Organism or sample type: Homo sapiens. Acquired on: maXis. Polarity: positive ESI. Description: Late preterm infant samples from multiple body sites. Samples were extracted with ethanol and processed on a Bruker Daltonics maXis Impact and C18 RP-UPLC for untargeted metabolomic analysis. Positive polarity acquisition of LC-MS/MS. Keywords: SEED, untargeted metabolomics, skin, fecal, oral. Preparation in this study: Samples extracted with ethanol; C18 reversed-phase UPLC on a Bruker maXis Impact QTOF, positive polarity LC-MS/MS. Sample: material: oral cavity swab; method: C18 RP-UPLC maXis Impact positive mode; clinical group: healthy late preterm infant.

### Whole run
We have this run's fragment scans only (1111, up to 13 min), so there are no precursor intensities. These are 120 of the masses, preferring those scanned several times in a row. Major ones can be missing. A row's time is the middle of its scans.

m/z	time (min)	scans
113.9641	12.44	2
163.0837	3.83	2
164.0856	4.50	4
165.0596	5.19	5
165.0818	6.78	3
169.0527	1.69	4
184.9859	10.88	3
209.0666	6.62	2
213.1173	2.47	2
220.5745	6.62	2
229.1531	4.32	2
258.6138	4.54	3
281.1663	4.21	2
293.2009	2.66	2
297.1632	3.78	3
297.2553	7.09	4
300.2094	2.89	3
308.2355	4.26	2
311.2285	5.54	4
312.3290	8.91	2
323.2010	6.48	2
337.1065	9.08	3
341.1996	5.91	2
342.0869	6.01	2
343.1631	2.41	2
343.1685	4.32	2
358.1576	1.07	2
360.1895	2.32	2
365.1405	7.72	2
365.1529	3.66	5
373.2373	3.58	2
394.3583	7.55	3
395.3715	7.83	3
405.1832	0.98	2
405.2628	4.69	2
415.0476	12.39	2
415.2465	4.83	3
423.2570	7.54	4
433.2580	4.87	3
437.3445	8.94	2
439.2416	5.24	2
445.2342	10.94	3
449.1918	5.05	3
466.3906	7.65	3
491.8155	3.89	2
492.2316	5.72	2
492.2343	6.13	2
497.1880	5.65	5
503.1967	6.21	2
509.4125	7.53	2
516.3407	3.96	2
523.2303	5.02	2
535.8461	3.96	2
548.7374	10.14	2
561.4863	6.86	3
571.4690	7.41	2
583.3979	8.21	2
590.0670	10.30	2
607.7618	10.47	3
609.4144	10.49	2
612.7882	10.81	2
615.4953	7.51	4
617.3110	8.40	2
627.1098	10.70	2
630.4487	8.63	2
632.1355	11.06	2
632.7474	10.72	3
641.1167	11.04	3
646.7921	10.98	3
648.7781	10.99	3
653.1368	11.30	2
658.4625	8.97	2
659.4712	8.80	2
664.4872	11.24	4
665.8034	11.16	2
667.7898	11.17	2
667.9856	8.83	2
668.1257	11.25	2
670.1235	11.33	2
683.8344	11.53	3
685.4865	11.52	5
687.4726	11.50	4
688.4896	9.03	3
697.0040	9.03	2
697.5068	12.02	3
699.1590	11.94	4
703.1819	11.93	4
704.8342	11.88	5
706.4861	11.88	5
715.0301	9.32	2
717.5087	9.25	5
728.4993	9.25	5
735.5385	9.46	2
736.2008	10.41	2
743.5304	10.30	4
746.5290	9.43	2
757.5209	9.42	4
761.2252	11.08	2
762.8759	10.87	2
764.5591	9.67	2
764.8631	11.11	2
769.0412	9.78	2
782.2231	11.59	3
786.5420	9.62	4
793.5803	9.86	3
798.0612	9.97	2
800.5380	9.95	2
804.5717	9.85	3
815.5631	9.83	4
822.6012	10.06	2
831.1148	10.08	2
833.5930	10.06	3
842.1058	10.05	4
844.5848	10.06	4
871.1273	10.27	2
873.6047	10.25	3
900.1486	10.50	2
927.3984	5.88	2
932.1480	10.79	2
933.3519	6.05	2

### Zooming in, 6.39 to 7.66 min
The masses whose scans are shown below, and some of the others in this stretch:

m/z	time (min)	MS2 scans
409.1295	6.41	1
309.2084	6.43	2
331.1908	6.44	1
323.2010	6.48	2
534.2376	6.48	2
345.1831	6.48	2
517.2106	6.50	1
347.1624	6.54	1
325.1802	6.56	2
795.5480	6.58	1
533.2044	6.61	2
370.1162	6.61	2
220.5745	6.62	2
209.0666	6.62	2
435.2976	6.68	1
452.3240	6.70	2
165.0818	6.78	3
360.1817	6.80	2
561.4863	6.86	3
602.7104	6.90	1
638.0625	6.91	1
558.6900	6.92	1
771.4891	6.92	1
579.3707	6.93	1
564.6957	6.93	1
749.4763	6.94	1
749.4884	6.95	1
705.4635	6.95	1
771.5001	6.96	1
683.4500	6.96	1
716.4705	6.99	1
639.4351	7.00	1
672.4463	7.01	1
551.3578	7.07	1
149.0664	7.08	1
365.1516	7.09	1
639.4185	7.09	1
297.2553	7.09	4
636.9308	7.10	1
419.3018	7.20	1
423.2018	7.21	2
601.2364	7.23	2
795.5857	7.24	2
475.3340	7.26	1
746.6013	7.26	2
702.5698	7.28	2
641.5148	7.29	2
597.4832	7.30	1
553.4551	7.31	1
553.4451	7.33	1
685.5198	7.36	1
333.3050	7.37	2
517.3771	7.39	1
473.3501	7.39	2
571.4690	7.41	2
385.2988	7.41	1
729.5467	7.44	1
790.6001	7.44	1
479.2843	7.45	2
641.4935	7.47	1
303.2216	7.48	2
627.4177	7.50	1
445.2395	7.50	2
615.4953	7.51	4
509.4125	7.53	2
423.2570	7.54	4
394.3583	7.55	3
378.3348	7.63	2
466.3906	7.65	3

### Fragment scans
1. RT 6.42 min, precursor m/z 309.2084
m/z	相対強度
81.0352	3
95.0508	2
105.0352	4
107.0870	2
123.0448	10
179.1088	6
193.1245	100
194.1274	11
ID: C18H29O4+; most likely C18H28O4 as [M+H]+. No structure assigned. This scan alone may not settle the call. Estimated probability 0.73.
Annotated peaks: 105.0352 C7H5O+ | 123.0448 C7H7O2+ | 179.1088 C11H15O2+ | 193.1245 C12H17O2+

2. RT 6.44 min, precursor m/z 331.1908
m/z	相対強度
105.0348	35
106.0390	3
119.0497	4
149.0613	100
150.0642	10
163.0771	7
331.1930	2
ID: Elutes with scan 1, and together they fit one molecule, C18H28O4, as [M+H]+ there and [M+Na]+ here. [M+Na]+ of C18H28O4; best candidate, uncertain: 2-(2-heptoxyethoxy)ethyl benzoate, CCCCCCCOCCOCCOC(=O)c1ccccc1. Estimated probability 0.58.
Ranked candidates for C18H28O4 [M+Na]+: 2-(2-heptoxyethoxy)ethyl benzoate, CCCCCCCOCCOCCOC(=O)c1ccccc1 (0.58) | other (0.42)
Annotated peaks: 105.0348 C7H5O+ | 119.0497 C8H7O+ | 149.0613 C9H9O2+ | 163.0771 C10H11O2+

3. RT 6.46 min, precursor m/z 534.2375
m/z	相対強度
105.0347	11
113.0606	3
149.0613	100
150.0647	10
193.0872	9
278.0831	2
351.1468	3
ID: C27H36NO10+; most likely C27H32O10 as [M+NH4]+. No structure assigned. This scan alone may not settle the call. Estimated probability 0.87.
Ranked candidates for C27H32O10 [M+NH4]+: O=C(CCCC(=O)OCCOCCOC(=O)c1ccccc1)OCCOCCOC(=O)c1ccccc1 (in silico) (0.13) | CC(CC(=O)OCCOCCOC(=O)c1ccccc1)C(=O)OCCOCCOC(=O)c1ccccc1 (in silico) (0.03) | other (0.84)
Annotated peaks: 105.0347 C7H5O+ | 149.0613 C9H9O2+ | 193.0872 C11H13O3+

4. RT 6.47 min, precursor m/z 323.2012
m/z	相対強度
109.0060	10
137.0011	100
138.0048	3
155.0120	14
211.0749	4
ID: C15H32O5P+; most likely C15H31O5P as [M+H]+. No structure assigned. Estimated probability 0.79.
Ranked candidates for C15H31O5P [M+H]+: butyl 3-dibutoxyphosphorylpropanoate, CCCCOC(=O)CCP(=O)(OCCCC)OCCCC (0.49) | other (0.51)
Annotated peaks: 109.0060 C2H6O3P+ | 137.0011 C3H6O4P+ | 211.0749 C7H16O5P+

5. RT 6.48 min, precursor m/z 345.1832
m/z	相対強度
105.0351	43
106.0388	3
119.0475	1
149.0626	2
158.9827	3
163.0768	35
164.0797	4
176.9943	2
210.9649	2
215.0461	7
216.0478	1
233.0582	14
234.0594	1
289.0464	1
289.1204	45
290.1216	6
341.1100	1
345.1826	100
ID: Appears at about the same time as scan 4, and the two masses fit one molecule, C15H31O5P, as [M+H]+ there and [M+Na]+ here. So this ion is probably C15H31NaO5P+.
Ranked candidates for C15H31O5P [M+Na]+: butyl 3-dibutoxyphosphorylpropanoate, CCCCOC(=O)CCP(=O)(OCCCC)OCCCC (0.33) | butyl 2-dibutoxyphosphorylpropanoate, CCCCOC(=O)C(C)P(=O)(OCCCC)OCCCC (0.05) | other (0.62)
Annotated peaks: 105.0351 C7H5O+ | 163.0768 C10H11O2+ | 215.0461 C7H13NaO4P+ | 289.1204 C11H23NaO5P+ | 345.1826 C15H31NaO5P+ precursor

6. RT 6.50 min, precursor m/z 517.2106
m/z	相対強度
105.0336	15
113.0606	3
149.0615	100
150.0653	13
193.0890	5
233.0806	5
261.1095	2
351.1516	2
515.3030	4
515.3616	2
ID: Comes out with scan 3, and the two masses fit one molecule, C27H32O10, as [M+NH4]+ there and [M+H]+ here. So this ion is probably C27H33O10+.
Ranked candidates for C27H32O10 [M+H]+: O=C(CCCC(=O)OCCOCCOC(=O)c1ccccc1)OCCOCCOC(=O)c1ccccc1 (in silico) (0.15) | CC(C)(C(=O)OCCOCCOC(=O)c1ccccc1)C(=O)OCCOCCOC(=O)c1ccccc1 (in silico) (0.03) | other (0.82)
Annotated peaks: 105.0336 C7H5O+ | 149.0615 C9H9O2+ | 233.0806 C13H13O4+

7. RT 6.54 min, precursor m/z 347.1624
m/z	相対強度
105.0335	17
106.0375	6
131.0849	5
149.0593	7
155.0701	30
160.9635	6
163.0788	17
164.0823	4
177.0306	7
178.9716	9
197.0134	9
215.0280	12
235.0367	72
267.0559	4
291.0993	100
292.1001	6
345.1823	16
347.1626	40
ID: Best ion formula, uncertain: C14H29NaO6P+. Estimated probability 0.74.
Annotated peaks: 105.0335 C7H5O+ | 155.0701 C8H11O3+ | 178.9716 C2H5NaO6P+ | 235.0367 C6H13NaO6P+ | 291.0993 C10H21NaO6P+ | 347.1626 C14H29NaO6P+ precursor

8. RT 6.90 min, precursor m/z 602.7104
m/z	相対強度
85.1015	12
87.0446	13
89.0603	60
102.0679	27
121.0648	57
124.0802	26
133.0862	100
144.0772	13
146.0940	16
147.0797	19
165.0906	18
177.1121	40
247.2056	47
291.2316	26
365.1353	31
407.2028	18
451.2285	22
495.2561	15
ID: Small ions: 89.0603 C4H9O2+, 87.0446 C4H7O2+, 85.1015 C6H13+. Commonly read as 89.0603 (polyethylene glycol unit), though other structures fit. No formula scored well. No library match.

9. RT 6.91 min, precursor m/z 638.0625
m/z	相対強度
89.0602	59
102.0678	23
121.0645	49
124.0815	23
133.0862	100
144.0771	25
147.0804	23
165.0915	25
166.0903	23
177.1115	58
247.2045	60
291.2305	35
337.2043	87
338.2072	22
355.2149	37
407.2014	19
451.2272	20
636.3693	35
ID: Small ions: 89.0602 C4H9O2+. Commonly read as 89.0602 (polyethylene glycol unit), though other structures fit. No formula scored well. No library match.

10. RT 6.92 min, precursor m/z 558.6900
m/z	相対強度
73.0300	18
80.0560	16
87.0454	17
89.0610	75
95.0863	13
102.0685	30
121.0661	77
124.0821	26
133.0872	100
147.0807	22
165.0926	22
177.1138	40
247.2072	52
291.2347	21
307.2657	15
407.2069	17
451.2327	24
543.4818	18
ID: Small ions: 95.0863 C7H11+, 89.0610 C4H9O2+, 87.0454 C4H7O2+, 73.0300 C3H5O2+. Commonly read as 89.0610 (polyethylene glycol unit), though other structures fit. No formula scored well. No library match.

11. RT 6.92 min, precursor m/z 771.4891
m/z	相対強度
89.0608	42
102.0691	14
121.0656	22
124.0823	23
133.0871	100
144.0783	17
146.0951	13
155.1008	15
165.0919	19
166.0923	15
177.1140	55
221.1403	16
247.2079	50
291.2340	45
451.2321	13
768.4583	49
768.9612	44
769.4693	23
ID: Small ions: 89.0608 C4H9O2+. Commonly read as 89.0608 (polyethylene glycol unit), though other structures fit. No formula scored well. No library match.

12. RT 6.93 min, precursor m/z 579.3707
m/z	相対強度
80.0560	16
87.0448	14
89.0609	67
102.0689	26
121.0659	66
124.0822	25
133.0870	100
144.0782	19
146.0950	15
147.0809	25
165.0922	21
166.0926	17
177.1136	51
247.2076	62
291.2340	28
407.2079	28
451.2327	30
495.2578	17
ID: Small ions: 89.0609 C4H9O2+, 87.0448 C4H7O2+. Commonly read as 89.0609 (polyethylene glycol unit), though other structures fit. No formula scored well. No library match.

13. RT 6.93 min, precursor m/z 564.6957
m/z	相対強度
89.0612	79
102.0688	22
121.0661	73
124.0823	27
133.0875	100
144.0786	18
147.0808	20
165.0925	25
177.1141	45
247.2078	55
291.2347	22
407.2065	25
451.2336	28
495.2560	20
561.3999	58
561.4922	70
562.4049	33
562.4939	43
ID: Small ions: 89.0612 C4H9O2+. Commonly read as 89.0612 (polyethylene glycol unit), though other structures fit. No formula scored well. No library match.

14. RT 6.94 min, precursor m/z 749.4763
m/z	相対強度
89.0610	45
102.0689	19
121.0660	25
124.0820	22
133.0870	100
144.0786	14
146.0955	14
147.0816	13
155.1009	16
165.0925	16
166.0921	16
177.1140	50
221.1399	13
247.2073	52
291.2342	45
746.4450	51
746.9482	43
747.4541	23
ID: Small ions: 89.0610 C4H9O2+. Commonly read as 89.0610 (polyethylene glycol unit), though other structures fit. No formula scored well. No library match.

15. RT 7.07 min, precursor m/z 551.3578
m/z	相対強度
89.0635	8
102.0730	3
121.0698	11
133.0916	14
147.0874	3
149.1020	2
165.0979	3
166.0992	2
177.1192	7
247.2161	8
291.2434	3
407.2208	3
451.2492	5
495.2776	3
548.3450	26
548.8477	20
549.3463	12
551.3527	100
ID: Best ion formula, uncertain: C29H52NaO8+. This ion alone may not settle the call.

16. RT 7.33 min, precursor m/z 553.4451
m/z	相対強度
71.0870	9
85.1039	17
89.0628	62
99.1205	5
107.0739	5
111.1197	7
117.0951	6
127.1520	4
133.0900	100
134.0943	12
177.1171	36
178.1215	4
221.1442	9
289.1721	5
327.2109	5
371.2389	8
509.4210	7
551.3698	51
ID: Ion formula C28H61N2O8+; adduct and structure open. This ion alone may not settle the call.

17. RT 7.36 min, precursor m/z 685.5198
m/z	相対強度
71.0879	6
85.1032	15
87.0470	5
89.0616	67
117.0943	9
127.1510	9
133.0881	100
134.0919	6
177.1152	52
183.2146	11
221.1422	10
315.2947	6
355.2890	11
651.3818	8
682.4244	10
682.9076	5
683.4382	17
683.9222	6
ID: Small ions: 89.0616 C4H9O2+, 85.1032 C6H13+. Commonly read as 89.0616 (polyethylene glycol unit), though other structures fit. No formula scored well. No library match.

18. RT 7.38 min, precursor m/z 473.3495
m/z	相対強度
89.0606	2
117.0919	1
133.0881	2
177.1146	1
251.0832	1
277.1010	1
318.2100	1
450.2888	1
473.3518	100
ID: C24H50NaO7+; most likely C24H50O7 as [M+Na]+. No structure assigned. This scan alone may not settle the call. Estimated probability 0.75.
Ranked candidates for C24H50O7 [M+Na]+: Hexaethylene glycol monododecyl ether, CCCCCCCCCCCCOCCOCCOCCOCCOCCOCCO (0.33) | other (0.67)
Annotated peaks: 117.0919 C6H13O2+

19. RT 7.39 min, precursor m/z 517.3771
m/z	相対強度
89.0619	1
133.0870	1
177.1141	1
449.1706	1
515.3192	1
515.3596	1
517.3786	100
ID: Ion formula C26H54NaO8+; adduct and structure open. This ion alone may not settle the call.

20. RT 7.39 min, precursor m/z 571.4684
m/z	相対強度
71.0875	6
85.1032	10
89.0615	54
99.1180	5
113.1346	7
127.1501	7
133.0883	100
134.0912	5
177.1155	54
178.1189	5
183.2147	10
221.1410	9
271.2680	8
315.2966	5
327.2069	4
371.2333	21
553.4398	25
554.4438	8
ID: Small ions: 127.1501 C9H19+, 113.1346 C8H17+, 99.1180 C7H15+, 89.0615 C4H9O2+, 85.1032 C6H13+, 71.0875 C5H11+. Commonly read as 89.0615 (polyethylene glycol unit), though other structures fit. No formula scored well. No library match.

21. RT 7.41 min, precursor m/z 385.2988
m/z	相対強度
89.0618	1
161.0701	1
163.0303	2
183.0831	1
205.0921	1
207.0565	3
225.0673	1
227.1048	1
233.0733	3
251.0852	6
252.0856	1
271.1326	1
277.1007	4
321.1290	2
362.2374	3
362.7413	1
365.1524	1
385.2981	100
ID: Small ions: 89.0618 C4H9O2+. Commonly read as 89.0618 (polyethylene glycol unit), though other structures fit. No formula scored well. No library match.

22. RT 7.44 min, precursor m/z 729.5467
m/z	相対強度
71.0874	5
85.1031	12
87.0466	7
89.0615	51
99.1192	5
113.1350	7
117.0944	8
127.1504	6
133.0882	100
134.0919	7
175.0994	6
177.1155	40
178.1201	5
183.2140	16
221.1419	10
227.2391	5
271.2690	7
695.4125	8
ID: Small ions: 89.0615 C4H9O2+, 85.1031 C6H13+, 71.0874 C5H11+. Commonly read as 89.0615 (polyethylene glycol unit), though other structures fit. No formula scored well. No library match.

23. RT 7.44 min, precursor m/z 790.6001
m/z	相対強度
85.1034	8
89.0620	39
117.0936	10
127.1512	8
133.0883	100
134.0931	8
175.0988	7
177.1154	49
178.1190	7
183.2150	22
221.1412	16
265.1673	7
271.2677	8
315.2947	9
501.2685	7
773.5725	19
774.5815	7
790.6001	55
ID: Losses from the precursor: NH3 to 773.5725. No formula scored well. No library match.

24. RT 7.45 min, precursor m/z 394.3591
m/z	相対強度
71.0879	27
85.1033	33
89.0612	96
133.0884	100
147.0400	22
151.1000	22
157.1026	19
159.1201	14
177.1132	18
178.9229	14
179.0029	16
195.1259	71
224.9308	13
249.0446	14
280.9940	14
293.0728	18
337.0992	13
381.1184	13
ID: Small ions: 89.0612 C4H9O2+. Commonly read as 89.0612 (polyethylene glycol unit), though other structures fit. No formula scored well. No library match.

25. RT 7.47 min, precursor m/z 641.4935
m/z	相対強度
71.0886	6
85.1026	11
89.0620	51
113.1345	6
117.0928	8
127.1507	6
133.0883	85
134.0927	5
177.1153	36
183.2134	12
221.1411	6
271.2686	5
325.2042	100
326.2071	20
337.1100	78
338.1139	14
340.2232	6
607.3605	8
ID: Small ions: 117.0928 C6H13O2+, 113.1345 C8H17+, 85.1026 C6H13+. No formula scored well. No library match.

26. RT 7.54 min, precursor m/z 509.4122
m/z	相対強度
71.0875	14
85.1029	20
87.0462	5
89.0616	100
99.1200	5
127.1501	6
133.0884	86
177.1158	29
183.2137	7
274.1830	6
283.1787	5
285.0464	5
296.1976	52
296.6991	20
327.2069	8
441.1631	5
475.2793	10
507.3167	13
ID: Small ions: 127.1501 C9H19+, 89.0616 C4H9O2+, 85.1029 C6H13+, 71.0875 C5H11+. Commonly read as 89.0616 (polyethylene glycol unit), though other structures fit. No formula scored well. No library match.

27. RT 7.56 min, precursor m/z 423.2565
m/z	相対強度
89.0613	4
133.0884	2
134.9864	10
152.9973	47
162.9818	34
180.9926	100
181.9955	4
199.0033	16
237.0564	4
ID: Best ion formula, uncertain: C20H40O7P+. This scan alone may not settle the call. Some main peaks are unassigned, so the spectrum may be mixed.

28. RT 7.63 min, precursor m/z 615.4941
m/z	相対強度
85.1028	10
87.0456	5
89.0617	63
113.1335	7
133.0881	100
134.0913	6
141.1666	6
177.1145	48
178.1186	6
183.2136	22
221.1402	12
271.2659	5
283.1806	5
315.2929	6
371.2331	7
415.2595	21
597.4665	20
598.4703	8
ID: Small ions: 113.1335 C8H17+, 89.0617 C4H9O2+, 85.1028 C6H13+. Commonly read as 89.0617 (polyethylene glycol unit), though other structures fit. Candidate ion formulas, none certain: C34H67N2O7+ 0.30. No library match.

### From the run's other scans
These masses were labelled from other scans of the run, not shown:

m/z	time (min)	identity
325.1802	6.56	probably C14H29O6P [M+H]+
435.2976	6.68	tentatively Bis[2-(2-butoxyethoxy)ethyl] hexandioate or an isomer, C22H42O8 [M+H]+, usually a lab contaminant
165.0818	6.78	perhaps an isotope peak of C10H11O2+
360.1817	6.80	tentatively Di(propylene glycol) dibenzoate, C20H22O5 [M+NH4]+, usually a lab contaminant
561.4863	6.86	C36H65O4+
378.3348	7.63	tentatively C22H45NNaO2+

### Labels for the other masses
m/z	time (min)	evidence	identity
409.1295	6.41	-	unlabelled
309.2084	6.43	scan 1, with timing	probably [M+H]+ of the molecule that gives 331.1908 (tentatively 2-(2-heptoxyethoxy)ethyl benzoate), usually a lab contaminant
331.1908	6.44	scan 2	tentatively 2-(2-heptoxyethoxy)ethyl benzoate, C18H28O4 [M+Na]+, usually a lab contaminant
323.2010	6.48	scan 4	probably C15H31O5P [M+H]+
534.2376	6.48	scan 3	probably C27H32O10 [M+NH4]+
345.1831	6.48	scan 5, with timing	probably [M+Na]+ of the molecule that gives 323.2010 (C15H31O5P)
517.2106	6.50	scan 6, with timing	probably [M+H]+ of the molecule that gives 534.2376 (C27H32O10)
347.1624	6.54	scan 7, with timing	probably [M+Na]+ of the molecule that gives 325.1802 (C14H29O6P)
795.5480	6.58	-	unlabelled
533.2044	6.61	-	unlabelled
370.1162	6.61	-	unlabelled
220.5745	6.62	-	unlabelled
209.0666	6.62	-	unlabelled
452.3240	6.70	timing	probably [M+NH4]+ of the molecule that gives 435.2976 (tentatively Bis[2-(2-butoxyethoxy)ethyl] hexandioate or an isomer), usually a lab contaminant
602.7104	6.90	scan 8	unlabelled
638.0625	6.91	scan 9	unlabelled
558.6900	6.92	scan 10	unlabelled
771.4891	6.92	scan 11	unlabelled
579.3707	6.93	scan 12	unlabelled
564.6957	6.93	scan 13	unlabelled
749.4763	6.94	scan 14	unlabelled
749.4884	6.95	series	probably a PEG-type polymer or detergent, in a series 44.026 Da apart in neutral mass
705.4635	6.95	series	probably a PEG-type polymer or detergent, in a series 44.026 Da apart in neutral mass
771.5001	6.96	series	probably a PEG-type polymer or detergent, in a series 44.026 Da apart in neutral mass
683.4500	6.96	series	probably a PEG-type polymer or detergent, in a series 44.026 Da apart in neutral mass
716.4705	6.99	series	probably a PEG-type polymer or detergent, in a series 44.026 Da apart in neutral mass
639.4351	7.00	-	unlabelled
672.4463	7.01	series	probably a PEG-type polymer or detergent, in a series 44.026 Da apart in neutral mass
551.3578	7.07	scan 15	tentatively C29H52NaO8+
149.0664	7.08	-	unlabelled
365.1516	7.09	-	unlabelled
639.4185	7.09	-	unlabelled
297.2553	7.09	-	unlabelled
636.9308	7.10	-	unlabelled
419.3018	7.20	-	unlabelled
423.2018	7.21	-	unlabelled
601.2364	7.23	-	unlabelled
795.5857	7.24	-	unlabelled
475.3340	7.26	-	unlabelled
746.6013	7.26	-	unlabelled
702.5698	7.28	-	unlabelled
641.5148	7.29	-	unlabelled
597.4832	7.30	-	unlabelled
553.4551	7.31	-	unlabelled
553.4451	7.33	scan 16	probably C28H61N2O8+
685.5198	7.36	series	probably a PEG-type polymer or detergent, in a series 44.026 Da apart in neutral mass
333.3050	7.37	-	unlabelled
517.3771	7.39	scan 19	probably C26H54NaO8+
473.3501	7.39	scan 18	probably C24H50O7 [M+Na]+
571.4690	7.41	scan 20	unlabelled
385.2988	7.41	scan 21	unlabelled
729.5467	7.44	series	probably a PEG-type polymer or detergent, in a series 44.026 Da apart in neutral mass
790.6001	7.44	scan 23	unlabelled
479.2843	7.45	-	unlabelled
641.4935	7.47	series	probably a PEG-type polymer or detergent, in a series 44.026 Da apart in neutral mass
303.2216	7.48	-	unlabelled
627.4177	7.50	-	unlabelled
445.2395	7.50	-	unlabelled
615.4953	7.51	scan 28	unlabelled
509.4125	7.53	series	probably a PEG-type polymer or detergent, in a series 44.026 Da apart in neutral mass
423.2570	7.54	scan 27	tentatively C20H40O7P+ (the spectrum may be mixed)
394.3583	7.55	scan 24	unlabelled
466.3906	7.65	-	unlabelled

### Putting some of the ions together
- At 6.44 min, 2 masses probably come from one molecule, tentatively 2-(2-heptoxyethoxy)ethyl benzoate (C18H28O4), usually a lab contaminant: 331.1908 [M+Na]+ and 309.2084 [M+H]+.
- At 6.48 min, 2 masses probably come from one molecule, C15H31O5P: 323.2010 [M+H]+ and 345.1831 [M+Na]+.
- At 6.48 min, 2 masses probably come from one molecule, C27H32O10: 534.2376 [M+NH4]+ and 517.2106 [M+H]+.
- At 6.56 min, 2 masses probably come from one molecule, C14H29O6P: 325.1802 [M+H]+ and 347.1624 [M+Na]+.
- At 6.68 min, 2 masses probably come from one molecule, tentatively Bis[2-(2-butoxyethoxy)ethyl] hexandioate or an isomer (C22H42O8), usually a lab contaminant: 435.2976 [M+H]+ and 452.3240 [M+NH4]+.